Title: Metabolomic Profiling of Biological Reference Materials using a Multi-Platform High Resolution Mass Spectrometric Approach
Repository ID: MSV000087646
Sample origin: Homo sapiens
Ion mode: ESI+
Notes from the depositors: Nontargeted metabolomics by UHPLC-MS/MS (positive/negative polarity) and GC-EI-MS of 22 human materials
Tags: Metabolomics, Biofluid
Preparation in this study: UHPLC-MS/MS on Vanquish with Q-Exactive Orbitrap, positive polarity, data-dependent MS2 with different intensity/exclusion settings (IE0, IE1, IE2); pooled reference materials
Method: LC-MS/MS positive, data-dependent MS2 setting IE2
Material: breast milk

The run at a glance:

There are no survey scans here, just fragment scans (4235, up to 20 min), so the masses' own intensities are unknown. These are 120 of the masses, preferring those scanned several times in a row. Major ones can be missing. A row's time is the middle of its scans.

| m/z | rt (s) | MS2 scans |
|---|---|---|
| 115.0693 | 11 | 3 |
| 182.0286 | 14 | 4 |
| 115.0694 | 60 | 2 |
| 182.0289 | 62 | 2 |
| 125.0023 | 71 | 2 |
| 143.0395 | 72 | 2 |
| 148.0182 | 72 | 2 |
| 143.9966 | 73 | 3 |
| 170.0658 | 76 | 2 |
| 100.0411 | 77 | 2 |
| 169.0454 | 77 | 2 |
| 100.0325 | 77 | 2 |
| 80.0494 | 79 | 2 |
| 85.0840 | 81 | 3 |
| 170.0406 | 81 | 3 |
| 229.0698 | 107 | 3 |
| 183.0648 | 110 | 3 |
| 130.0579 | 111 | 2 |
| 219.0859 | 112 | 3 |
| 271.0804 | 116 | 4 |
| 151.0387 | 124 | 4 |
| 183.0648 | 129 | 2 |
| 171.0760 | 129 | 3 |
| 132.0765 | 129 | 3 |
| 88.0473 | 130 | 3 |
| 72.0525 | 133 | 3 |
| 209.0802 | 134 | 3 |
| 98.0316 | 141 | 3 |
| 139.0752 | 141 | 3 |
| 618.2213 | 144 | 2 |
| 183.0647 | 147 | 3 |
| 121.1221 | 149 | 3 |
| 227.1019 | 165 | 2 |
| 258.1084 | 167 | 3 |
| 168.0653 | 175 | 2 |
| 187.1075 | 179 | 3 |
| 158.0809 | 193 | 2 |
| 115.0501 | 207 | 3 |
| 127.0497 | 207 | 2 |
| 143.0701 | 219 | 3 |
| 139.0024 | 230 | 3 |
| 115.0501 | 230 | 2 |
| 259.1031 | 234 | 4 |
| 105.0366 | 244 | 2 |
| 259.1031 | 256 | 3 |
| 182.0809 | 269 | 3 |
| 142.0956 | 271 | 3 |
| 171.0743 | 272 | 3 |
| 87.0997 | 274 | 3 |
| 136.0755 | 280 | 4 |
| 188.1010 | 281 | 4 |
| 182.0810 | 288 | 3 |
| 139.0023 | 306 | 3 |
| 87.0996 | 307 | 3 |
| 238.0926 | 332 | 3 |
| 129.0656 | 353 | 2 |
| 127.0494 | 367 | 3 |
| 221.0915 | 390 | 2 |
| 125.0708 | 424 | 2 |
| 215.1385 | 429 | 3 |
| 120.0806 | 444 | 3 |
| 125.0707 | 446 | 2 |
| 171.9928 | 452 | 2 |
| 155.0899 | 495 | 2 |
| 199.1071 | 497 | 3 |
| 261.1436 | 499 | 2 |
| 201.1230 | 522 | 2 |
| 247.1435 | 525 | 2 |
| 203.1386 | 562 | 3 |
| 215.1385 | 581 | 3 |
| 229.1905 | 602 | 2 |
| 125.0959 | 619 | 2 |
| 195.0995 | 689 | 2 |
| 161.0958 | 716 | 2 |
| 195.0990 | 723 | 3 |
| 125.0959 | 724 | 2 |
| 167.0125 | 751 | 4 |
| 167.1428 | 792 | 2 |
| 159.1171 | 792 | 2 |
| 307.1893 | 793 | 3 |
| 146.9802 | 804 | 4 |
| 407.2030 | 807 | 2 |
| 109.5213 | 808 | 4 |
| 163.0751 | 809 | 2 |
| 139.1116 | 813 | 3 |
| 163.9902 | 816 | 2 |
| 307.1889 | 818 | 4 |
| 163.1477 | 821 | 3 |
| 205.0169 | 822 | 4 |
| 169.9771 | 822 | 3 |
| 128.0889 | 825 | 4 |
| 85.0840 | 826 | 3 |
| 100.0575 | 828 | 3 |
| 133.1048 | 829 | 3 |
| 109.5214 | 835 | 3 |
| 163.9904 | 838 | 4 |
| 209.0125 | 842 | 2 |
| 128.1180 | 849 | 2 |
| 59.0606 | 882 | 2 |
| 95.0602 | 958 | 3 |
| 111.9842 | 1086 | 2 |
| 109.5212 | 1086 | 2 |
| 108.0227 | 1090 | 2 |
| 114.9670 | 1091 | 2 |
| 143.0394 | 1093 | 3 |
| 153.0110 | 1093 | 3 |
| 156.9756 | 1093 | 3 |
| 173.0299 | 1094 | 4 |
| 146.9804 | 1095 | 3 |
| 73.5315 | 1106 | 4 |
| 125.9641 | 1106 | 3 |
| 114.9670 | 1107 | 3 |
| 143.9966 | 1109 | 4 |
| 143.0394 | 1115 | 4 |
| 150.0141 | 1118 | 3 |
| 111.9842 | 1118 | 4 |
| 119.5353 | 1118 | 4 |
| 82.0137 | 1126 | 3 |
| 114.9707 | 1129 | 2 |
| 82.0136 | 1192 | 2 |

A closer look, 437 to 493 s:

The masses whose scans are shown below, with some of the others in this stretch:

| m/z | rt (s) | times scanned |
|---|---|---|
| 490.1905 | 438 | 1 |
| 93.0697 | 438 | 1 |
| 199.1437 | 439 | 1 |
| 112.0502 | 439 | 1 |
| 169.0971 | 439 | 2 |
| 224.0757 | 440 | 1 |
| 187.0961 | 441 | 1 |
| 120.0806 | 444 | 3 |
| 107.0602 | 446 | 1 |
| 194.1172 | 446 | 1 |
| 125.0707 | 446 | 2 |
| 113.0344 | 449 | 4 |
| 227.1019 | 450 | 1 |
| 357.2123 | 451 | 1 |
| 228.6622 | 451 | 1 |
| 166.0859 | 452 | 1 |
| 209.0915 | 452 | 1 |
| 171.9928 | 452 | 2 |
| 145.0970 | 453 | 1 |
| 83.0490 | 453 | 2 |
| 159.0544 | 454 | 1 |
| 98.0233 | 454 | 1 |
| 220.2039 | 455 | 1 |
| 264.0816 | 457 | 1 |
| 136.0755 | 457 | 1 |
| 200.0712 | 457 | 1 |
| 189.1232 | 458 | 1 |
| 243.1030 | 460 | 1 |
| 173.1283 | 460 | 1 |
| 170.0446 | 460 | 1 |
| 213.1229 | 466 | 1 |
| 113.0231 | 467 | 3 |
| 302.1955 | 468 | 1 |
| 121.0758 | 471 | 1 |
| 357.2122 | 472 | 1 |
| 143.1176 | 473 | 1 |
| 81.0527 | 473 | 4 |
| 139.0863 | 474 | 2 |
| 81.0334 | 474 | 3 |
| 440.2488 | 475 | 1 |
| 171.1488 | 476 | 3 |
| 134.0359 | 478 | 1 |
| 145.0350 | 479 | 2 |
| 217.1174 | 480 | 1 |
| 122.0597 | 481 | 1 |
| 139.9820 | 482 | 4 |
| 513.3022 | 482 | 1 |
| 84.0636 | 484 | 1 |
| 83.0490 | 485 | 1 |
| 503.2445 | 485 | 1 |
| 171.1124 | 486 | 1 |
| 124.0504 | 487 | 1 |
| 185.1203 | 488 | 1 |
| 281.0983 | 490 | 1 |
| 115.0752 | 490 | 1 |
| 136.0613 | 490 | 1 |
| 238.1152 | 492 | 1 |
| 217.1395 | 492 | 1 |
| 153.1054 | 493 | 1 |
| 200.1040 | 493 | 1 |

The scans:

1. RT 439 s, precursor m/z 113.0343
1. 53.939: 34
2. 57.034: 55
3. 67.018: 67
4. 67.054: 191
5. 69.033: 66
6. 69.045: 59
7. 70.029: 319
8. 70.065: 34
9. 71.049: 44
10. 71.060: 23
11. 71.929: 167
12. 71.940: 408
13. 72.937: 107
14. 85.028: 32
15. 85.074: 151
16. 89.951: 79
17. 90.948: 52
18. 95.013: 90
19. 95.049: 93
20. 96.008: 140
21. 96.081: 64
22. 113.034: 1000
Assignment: Ion C4H5N2O2+, likely [M+H]+ of C4H4N2O2; structure open.

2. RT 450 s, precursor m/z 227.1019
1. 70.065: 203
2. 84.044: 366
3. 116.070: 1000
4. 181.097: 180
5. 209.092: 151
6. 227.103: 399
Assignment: Level 2: PyroGlu-Pro | C10H14N2O4 | [M+H]+ | O=C1CCC(C(=O)N2CCCC2C(=O)O)N1. (Organic acids and derivatives / Carboxylic acids and derivatives).
Assigned peaks:
- m/z 70.065 C4H8N+ pyrrolinium (proline/pyrrolidine immonium)
- m/z 84.044 C4H6NO+ from *C1CCC(=O)N1
- m/z 116.070 C5H10NO2+
- m/z 181.097 C9H13N2O2+ loss of CH2O2
- m/z 209.092 C10H13N2O3+ loss of H2O
- m/z 227.103 C10H15N2O4+ precursor

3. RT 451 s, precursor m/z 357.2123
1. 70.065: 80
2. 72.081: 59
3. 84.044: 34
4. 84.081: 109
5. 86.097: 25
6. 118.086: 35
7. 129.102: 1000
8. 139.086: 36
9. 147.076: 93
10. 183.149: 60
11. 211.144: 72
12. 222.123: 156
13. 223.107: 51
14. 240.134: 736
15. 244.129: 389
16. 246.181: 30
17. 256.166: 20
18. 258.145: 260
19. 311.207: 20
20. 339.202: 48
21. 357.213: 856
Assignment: Composition C16H29N4O5+; not identified further. (p = 0.97).
Candidates, with the chance of each:
- Glu-Lys-Val, CC(C)C(NC(=O)C(CCCCN)NC(=O)C(N)CCC(=O)O)C(=O)O as [M+H-H2O]+ (0.17)
- CC(C)C(NC(=O)C(CCCCN)NC(=O)C1CCC(=O)N1)C(=O)O as [M+H]+ (in silico) (0.11)
- other (0.72)
Assigned peaks:
- m/z 70.065 C4H8N+
- m/z 72.081 C4H10N+
- m/z 84.081 C5H10N+
- m/z 129.102 C6H13N2O+
- m/z 147.076 C5H11N2O3+
- m/z 183.149 C10H19N2O+
- m/z 211.144 C11H19N2O2+
- m/z 222.123 C11H16N3O2+
- m/z 223.107 C11H15N2O3+
- m/z 240.134 C11H18N3O3+
- m/z 244.129 C10H18N3O4+
- m/z 258.145 C11H20N3O4+ loss of C5H9NO
- m/z 339.202 C16H27N4O4+ loss of H2O
- m/z 357.213 C16H29N4O5+ precursor

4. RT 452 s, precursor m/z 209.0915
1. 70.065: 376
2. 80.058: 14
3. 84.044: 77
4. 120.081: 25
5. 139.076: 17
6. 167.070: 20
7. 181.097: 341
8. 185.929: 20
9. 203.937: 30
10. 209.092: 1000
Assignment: Comes out with scan 2, and the two masses fit one molecule, C10H14N2O4, as [M+H]+ there and [M+H-H2O]+ here. That would make the ion C10H13N2O3+.
Assigned peaks:
- m/z 70.065 C4H8N+
- m/z 84.044 C4H6NO+
- m/z 120.081 C8H10N+ loss of C2H3NO3
- m/z 139.076 C8H11O2+ loss of C2H2N2O
- m/z 167.070 C9H11O3+ loss of CH2N2
- m/z 181.097 C9H13N2O2+ loss of CO
- m/z 209.092 C10H13N2O3+ precursor

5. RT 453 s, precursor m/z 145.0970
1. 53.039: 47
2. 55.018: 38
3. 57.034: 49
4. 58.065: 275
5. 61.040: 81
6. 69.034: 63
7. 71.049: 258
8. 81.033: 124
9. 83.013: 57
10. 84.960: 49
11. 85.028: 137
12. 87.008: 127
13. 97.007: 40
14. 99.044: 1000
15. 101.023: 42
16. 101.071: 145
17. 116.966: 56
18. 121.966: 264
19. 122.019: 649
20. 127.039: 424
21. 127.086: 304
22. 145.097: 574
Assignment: Composition C6H13N2O2+; not identified further. (p = 1.00).
Assigned peaks:
- m/z 53.039 C4H5+ loss of C2H8N2O2
- m/z 57.034 C3H5O+ loss of C3H8N2O
- m/z 58.065 C3H8N+ loss of C3H5NO2
- m/z 69.034 C4H5O+ loss of C2H8N2O
- m/z 71.049 C4H7O+ loss of C2H6N2O
- m/z 81.033 C5H5O+
- m/z 85.028 C4H5O2+ loss of C2H8N2
- m/z 99.044 C5H7O2+ loss of CH6N2
- m/z 101.071 C4H9N2O+ loss of C2H4O
- m/z 127.086 C6H11N2O+ loss of H2O
- m/z 145.097 C6H13N2O2+ precursor

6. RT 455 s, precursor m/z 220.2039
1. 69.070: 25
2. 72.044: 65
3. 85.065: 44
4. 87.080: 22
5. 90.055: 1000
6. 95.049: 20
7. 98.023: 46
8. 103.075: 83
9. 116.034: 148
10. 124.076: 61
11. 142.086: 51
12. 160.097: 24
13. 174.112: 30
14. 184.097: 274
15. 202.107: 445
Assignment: No formula scored well. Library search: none.

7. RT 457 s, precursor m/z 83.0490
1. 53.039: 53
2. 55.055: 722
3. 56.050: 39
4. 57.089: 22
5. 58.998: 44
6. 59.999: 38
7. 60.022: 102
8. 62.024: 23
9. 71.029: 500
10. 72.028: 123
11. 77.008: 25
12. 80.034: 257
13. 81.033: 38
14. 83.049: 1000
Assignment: Composition C5H7O+; not identified further.

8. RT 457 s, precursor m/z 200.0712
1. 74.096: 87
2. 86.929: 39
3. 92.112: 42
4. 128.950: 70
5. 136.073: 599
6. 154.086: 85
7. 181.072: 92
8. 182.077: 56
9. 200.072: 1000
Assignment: Ion C7H15NNaO2S+, likely [M+Na]+ of C7H15NO2S; structure open. Another ion of the same compound would help confirm this. (p = 0.91).
Assigned peaks:
- m/z 74.096 C4H12N+
- m/z 136.073 C6H11NNaO+ loss of CH4OS
- m/z 200.072 C7H15NNaO2S+ precursor

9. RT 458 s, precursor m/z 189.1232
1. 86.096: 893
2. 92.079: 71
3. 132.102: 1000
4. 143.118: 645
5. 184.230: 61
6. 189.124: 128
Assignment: Ion C8H17N2O3+, likely [M+H]+ of C8H16N2O3; structure open. (p = 0.97). Class: Carboxylic acids and derivatives.
Candidates for C8H16N2O3 [M+H]+, with the chance of each:
- Gly-Ile, CCC(C)C(NC(=O)CN)C(=O)O (0.15)
- Gly-Leu, CC(C)CC(NC(=O)CN)C(=O)O (0.12)
- other (0.73)
Assigned peaks:
- m/z 86.096 C5H12N+
- m/z 132.102 C6H14NO2+ loss of C2H3NO
- m/z 143.118 C7H15N2O+ loss of CH2O2
- m/z 189.124 C8H17N2O3+ precursor

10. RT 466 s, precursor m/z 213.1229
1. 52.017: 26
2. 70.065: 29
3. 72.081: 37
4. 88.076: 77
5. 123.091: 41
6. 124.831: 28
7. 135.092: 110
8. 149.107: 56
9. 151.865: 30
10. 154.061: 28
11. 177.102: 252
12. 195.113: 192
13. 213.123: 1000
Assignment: Ion C10H17N2O3+, likely [M+H]+ of C10H16N2O3; structure open. (p = 0.95). Class: Diazines.
Candidates for C10H16N2O3 [M+H]+, with the chance of each:
- Cc1cnc(C)c(CC(O)C(O)CO)n1 (in silico) (0.08)
- 4-(5,6-dimethylpyrazin-2-yl)butane-1,2,3-triol, Cc1ncc(CC(O)C(O)CO)nc1C (0.07)
- Cc1cnc(CC(O)C(O)CO)c(C)n1 (in silico) (0.04)
- other (0.81)
Assigned peaks:
- m/z 52.017 C3H2N+
- m/z 70.065 C4H8N+
- m/z 72.081 C4H10N+
- m/z 88.076 C4H10NO+
- m/z 123.091 C7H11N2+ loss of C3H6O3
- m/z 135.092 C8H11N2+ loss of C2H6O3
- m/z 149.107 C9H13N2+ loss of CH2O2 + H2O
- m/z 177.102 C10H13N2O+ loss of 2 H2O
- m/z 195.113 C10H15N2O2+ loss of H2O
- m/z 213.123 C10H17N2O3+ precursor

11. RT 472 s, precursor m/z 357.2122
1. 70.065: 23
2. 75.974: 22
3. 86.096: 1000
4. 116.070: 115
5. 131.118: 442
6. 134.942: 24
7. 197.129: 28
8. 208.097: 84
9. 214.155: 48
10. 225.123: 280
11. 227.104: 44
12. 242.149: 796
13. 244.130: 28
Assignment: Ion C16H29N4O5+, likely [M+H]+ of C16H28N4O5; structure open. (p = 0.91).
Candidates for C16H28N4O5 [M+H]+, with the chance of each:
- Ile-Gln-Pro, CCC(C)C(N)C(=O)NC(CCC(N)=O)C(=O)N1CCCC1C(=O)O (0.28)
- Leu-Gln-Pro, CC(C)CC(N)C(=O)NC(CCC(N)=O)C(=O)N1CCCC1C(=O)O (0.06)
- other (0.66)
Assigned peaks:
- m/z 86.096 C5H12N+
- m/z 116.070 C5H10NO2+
- m/z 131.118 C6H15N2O+
- m/z 208.097 C11H14NO3+
- m/z 214.155 C10H20N3O2+
- m/z 225.123 C11H17N2O3+
- m/z 242.149 C11H20N3O3+

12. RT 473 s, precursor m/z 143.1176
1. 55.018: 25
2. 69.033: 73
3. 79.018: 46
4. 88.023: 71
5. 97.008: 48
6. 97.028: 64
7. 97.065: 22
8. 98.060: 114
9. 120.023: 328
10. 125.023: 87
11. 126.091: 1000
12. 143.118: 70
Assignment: Composition C7H15N2O+; not identified further. (p = 1.00).
Candidates for C7H14N2O [M+H]+, with the chance of each:
- N-(3-aminopropyl)-2-methylprop-2-enamide, C=C(C)C(=O)NCCCN (0.08)
- N-(3-aminopropyl)cyclopropanecarboxamide, NCCCNC(=O)C1CC1 (0.06)
- other (0.86)
Assigned peaks:
- m/z 69.033 C4H5O+ loss of C3H10N2
- m/z 98.060 C5H8NO+ loss of C2H7N
- m/z 126.091 C7H12NO+ loss of NH3
- m/z 143.118 C7H15N2O+ precursor

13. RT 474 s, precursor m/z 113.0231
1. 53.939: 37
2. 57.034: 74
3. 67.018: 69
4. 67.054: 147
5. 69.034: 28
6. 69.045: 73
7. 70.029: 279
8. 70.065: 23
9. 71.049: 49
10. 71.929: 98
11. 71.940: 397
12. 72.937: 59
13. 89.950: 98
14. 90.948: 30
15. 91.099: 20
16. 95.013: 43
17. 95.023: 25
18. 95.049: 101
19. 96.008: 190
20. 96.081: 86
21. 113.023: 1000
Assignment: Ion C5H5O3+, likely [M+H]+ of C5H4O3; structure open.

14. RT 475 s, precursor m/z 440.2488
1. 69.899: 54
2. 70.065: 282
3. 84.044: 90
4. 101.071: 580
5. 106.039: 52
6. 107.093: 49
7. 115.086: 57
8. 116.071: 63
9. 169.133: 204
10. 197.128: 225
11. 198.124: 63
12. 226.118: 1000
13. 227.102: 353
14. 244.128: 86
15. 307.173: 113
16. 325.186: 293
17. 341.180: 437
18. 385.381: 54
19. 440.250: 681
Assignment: Ion C20H34N5O6+, likely [M+H]+ of C20H33N5O6; structure open. (p = 0.97). Class: Carboxylic acids and derivatives.
Candidates for C20H33N5O6 [M+H]+, with the chance of each:
- CC(C)C(N)C(=O)N1CCCC1C(=O)NC(CCC(N)=O)C(=O)N1CCCC1C(=O)O (in silico) (0.22)
- other (0.78)
Assigned peaks:
- m/z 70.065 C4H8N+
- m/z 84.044 C4H6NO+
- m/z 101.071 C4H9N2O+
- m/z 106.039 C5H4N3+
- m/z 115.086 C5H11N2O+
- m/z 116.071 C5H10NO2+
- m/z 169.133 C9H17N2O+
- m/z 197.128 C10H17N2O2+
- m/z 198.124 C9H16N3O2+
- m/z 226.118 C10H16N3O3+
- m/z 227.102 C10H15N2O4+
- m/z 244.128 C10H18N3O4+
- m/z 325.186 C15H25N4O4+
- m/z 341.180 C15H25N4O5+ loss of C5H9NO
- m/z 440.250 C20H34N5O6+ precursor

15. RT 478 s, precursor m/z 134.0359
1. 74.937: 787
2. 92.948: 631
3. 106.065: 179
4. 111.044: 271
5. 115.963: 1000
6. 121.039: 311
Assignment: No formula scored well. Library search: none.

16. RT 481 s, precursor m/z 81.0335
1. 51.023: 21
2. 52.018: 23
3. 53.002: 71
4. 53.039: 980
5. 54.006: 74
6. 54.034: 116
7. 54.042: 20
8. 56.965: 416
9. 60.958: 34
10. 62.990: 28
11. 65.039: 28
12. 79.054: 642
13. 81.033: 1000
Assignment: Composition C5H5O+; not identified further.

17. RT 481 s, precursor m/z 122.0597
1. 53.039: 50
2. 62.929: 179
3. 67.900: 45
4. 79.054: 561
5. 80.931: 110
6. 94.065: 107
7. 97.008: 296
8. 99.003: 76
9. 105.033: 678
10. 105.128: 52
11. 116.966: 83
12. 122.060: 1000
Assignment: [M+H]+ of C7H7NO; a weak lead is Benzamide, NC(=O)c1ccccc1 or something close to it. (p = 0.65). Class: Benzene and substituted derivatives.
Candidates for C7H7NO [M+H]+, with the chance of each:
- Benzamide, NC(=O)c1ccccc1 (0.32)
- 4-azatricyclo[3.3.0.02,8]oct-6-en-3-one, O=C1NC2C=CC3C1C23 (0.17)
- 2-azabicyclo[2.2.2]octa-5,7-dien-3-one, O=C1NC2C=CC1C=C2 (0.07)
- 5-isocyanatocyclohexa-1,3-diene, O=C=NC1C=CC=CC1 (0.03)
- other (0.41)
Assigned peaks:
- m/z 53.039 C4H5+ loss of C3H3NO
- m/z 79.054 C6H7+ loss of HNCO
- m/z 94.065 C6H8N+ loss of CO
- m/z 105.033 C7H5O+ loss of NH3
- m/z 122.060 C7H8NO+ precursor

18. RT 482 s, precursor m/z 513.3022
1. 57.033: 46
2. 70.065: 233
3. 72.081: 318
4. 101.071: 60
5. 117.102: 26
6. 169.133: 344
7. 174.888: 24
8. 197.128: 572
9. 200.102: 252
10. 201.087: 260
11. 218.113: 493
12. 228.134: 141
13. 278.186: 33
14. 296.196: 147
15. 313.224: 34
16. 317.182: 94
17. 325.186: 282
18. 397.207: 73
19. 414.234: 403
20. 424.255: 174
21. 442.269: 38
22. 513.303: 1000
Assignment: Ion C23H41N6O7+, likely [M+H]+ of C23H40N6O7; structure open. (p = 0.96). Class: Polypeptides.
Candidates for C23H40N6O7 [M+H]+, with the chance of each:
- CC(NC(=O)C(CCC(N)=O)NC(=O)C(NC(=O)C1CCCN1C(=O)C(N)C(C)C)C(C)C)C(=O)O (in silico) (0.21)
- other (0.79)
Assigned peaks:
- m/z 57.033 C3H5O+
- m/z 70.065 C4H8N+
- m/z 72.081 C4H10N+
- m/z 101.071 C4H9N2O+
- m/z 117.102 C5H13N2O+
- m/z 169.133 C9H17N2O+
- m/z 197.128 C10H17N2O2+
- m/z 200.102 C8H14N3O3+
- m/z 201.087 C8H13N2O4+
- m/z 218.113 C8H16N3O4+
- m/z 228.134 C10H18N3O3+
- m/z 278.186 C15H24N3O2+
- m/z 296.196 C15H26N3O3+
- m/z 317.182 C13H25N4O5+
- m/z 325.186 C15H25N4O4+
- m/z 397.207 C18H29N4O6+
- m/z 414.234 C18H32N5O6+ loss of C5H9NO
- m/z 424.255 C20H34N5O5+ loss of C3H7NO2
- m/z 513.303 C23H41N6O7+ precursor

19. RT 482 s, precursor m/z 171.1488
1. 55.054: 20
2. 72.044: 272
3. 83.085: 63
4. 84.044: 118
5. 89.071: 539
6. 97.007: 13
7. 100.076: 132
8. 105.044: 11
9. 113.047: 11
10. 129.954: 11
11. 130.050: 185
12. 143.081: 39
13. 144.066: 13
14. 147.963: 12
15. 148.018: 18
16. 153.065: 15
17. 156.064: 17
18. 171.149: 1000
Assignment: [M+H]+ of C9H18N2O; a weak lead is 3-Cyclohexyl-1,1-dimethylurea, CN(C)C(=O)NC1CCCCC1 or something close to it. (p = 0.56).
Candidates for C9H18N2O [M+H]+, with the chance of each:
- 3-Cyclohexyl-1,1-dimethylurea, CN(C)C(=O)NC1CCCCC1 (0.22)
- other (0.78)
Assigned peaks:
- m/z 72.044 C3H6NO+ loss of C6H13N
- m/z 83.085 C6H11+ loss of C3H8N2O
- m/z 84.044 C4H6NO+ loss of C5H13N
- m/z 89.071 C3H9N2O+ loss of C6H10
- m/z 100.076 C5H10NO+ loss of C4H9N
- m/z 171.149 C9H19N2O+ precursor

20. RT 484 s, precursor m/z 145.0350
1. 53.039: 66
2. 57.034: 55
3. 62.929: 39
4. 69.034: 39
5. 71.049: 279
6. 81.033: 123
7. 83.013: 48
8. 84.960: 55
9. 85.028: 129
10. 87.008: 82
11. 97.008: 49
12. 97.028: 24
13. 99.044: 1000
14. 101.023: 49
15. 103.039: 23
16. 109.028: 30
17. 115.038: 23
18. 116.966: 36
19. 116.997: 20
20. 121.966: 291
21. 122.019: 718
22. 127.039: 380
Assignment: Small ions: 99.044 C5H7O2+, 87.008 C3H3O3+, 85.028 C4H5O2+, 71.049 C4H7O+. No formula scored well. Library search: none.

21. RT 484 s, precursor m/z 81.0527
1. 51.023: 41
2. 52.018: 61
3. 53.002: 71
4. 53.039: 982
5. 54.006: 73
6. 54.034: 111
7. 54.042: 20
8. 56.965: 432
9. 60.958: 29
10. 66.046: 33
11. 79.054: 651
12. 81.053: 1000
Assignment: No formula scored well. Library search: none.

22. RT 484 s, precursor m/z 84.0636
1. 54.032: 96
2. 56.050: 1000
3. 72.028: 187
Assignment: Ion C4H7N2+, likely [M+H]+ of C4H6N2; structure open. (p = 0.92) Class: Azoles. The selected precursor is its M+1 isotope peak.

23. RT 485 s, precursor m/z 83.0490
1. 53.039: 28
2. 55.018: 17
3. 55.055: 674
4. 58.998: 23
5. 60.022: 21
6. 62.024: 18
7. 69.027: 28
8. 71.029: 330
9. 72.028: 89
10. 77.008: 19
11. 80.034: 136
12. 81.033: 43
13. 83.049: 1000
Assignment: Composition C5H7O+; not identified further. (p = 0.99).
Assigned peaks:
- m/z 53.039 C4H5+ loss of CH2O
- m/z 55.055 C4H7+ loss of CO
- m/z 83.049 C5H7O+ precursor

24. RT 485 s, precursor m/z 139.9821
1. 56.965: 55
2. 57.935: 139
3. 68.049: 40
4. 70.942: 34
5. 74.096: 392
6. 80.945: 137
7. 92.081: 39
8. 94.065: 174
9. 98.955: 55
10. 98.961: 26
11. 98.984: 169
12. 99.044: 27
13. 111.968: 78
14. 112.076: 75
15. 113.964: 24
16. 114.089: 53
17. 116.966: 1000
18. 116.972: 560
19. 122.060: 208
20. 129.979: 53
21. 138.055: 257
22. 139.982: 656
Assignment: Likely inorganic or metal-containing ion. (p = 0.80)

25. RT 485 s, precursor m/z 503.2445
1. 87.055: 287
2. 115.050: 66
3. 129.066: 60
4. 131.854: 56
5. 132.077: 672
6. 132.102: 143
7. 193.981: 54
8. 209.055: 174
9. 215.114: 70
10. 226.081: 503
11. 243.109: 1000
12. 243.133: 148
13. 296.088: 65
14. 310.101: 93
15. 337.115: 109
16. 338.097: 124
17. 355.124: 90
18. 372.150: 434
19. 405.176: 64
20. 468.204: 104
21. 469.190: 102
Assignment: Ion C20H35N6O9+, likely [M+H]+ of C20H34N6O9; structure open. (p = 0.96). Class: Polypeptides.
Candidates for C20H34N6O9 [M+H]+, with the chance of each:
- CC(C)CC(NC(=O)C(CCC(=O)O)NC(=O)C(CCC(N)=O)NC(=O)C(N)CC(N)=O)C(=O)O (in silico) (0.08)
- CCC(C)C(NC(=O)C(CCC(=O)O)NC(=O)C(CCC(N)=O)NC(=O)C(N)CC(N)=O)C(=O)O (in silico) (0.03)
- other (0.89)
Assigned peaks:
- m/z 87.055 C3H7N2O+
- m/z 115.050 C4H7N2O2+
- m/z 129.066 C5H9N2O2+
- m/z 132.077 C4H10N3O2+
- m/z 132.102 C6H14NO2+
- m/z 209.055 C9H9N2O4+
- m/z 215.114 C8H15N4O3+
- m/z 226.081 C9H12N3O4+
- m/z 243.109 C9H15N4O4+
- m/z 243.133 C11H19N2O4+
- m/z 296.088 C12H14N3O6+
- m/z 337.115 C16H19NO7+•
- m/z 355.124 C14H19N4O7+
- m/z 405.176 C19H25N4O6+

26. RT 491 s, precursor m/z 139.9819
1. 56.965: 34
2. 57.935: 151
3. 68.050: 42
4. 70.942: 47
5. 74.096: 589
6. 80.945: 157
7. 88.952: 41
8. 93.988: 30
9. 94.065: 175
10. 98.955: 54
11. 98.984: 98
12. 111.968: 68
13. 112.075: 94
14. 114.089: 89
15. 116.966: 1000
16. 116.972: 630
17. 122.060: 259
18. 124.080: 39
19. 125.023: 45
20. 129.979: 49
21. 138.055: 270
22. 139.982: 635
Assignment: Likely inorganic or metal-containing ion. (p = 0.80)

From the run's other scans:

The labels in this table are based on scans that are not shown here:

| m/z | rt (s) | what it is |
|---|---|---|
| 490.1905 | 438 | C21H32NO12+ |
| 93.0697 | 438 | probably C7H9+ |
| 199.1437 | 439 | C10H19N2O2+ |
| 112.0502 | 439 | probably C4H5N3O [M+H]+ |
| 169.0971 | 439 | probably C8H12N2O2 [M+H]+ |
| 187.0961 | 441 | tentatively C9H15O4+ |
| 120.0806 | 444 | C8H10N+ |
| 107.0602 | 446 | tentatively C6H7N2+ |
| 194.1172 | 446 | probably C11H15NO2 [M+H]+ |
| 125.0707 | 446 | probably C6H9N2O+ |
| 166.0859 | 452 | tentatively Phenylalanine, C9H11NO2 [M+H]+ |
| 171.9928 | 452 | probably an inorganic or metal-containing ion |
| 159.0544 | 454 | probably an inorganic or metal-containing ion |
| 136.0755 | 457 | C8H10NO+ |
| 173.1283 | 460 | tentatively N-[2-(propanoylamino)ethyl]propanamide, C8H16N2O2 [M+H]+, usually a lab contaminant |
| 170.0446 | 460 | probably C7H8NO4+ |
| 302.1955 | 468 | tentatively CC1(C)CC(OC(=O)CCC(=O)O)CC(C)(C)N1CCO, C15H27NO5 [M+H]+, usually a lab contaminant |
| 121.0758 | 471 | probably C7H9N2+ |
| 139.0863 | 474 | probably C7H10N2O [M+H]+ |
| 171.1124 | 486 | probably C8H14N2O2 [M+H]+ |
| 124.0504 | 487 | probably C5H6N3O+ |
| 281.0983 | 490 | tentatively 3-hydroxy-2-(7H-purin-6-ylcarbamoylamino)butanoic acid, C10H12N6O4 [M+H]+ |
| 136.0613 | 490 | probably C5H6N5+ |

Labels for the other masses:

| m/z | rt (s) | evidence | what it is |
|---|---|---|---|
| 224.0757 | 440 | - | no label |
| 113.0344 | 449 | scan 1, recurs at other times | probably C4H4N2O2 [M+H]+ (perhaps background, or a peak's tail) |
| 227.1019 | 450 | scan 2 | putatively PyroGlu-Pro, C10H14N2O4 [M+H]+ |
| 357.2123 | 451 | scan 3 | C16H29N4O5+ |
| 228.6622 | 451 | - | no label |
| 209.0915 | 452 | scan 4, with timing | probably [M+H-H2O]+ of the molecule that gives 227.1019 (putatively PyroGlu-Pro) |
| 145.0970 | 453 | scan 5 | C6H13N2O2+ |
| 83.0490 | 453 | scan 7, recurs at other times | probably C5H7O+ (perhaps background, or a peak's tail) |
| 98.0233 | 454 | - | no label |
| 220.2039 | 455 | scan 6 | no label |
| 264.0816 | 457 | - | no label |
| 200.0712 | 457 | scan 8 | probably C7H15NO2S [M+Na]+ |
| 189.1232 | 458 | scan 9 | probably C8H16N2O3 [M+H]+ |
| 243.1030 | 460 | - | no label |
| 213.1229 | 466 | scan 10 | probably C10H16N2O3 [M+H]+ |
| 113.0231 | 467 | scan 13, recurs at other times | probably C5H4O3 [M+H]+ (perhaps background, or a peak's tail) |
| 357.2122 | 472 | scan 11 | probably C16H28N4O5 [M+H]+ |
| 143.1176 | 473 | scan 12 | C7H15N2O+ |
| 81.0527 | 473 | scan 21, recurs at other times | no label (perhaps background, or a peak's tail) |
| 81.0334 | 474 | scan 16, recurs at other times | probably C5H5O+ (perhaps background, or a peak's tail) |
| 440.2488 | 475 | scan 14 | probably C20H33N5O6 [M+H]+ |
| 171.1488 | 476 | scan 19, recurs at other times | tentatively 3-Cyclohexyl-1,1-dimethylurea or an isomer, C9H18N2O [M+H]+ (perhaps background, or a peak's tail) |
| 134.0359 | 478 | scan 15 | no label |
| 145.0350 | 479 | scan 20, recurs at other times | no label (perhaps background, or a peak's tail) |
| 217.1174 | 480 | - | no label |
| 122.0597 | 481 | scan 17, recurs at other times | tentatively Benzamide or an isomer, C7H7NO [M+H]+ (perhaps background, or a peak's tail) |
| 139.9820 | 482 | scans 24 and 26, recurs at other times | probably an inorganic or metal-containing ion (perhaps background, or a peak's tail) |
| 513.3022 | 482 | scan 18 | probably C23H40N6O7 [M+H]+ |
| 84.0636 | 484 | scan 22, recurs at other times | perhaps an isotope peak of C4H7N2+ (perhaps background, or a peak's tail) |
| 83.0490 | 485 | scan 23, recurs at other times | C5H7O+ (perhaps background, or a peak's tail) |
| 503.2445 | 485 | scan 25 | probably C20H34N6O9 [M+H]+ |
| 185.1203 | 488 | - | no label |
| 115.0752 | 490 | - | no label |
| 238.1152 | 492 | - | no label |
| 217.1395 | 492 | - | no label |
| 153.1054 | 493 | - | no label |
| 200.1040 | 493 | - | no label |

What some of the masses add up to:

- At 450 s, 2 masses probably come from one molecule, putatively PyroGlu-Pro (C10H14N2O4): 227.1019 [M+H]+ and 209.0915 [M+H-H2O]+.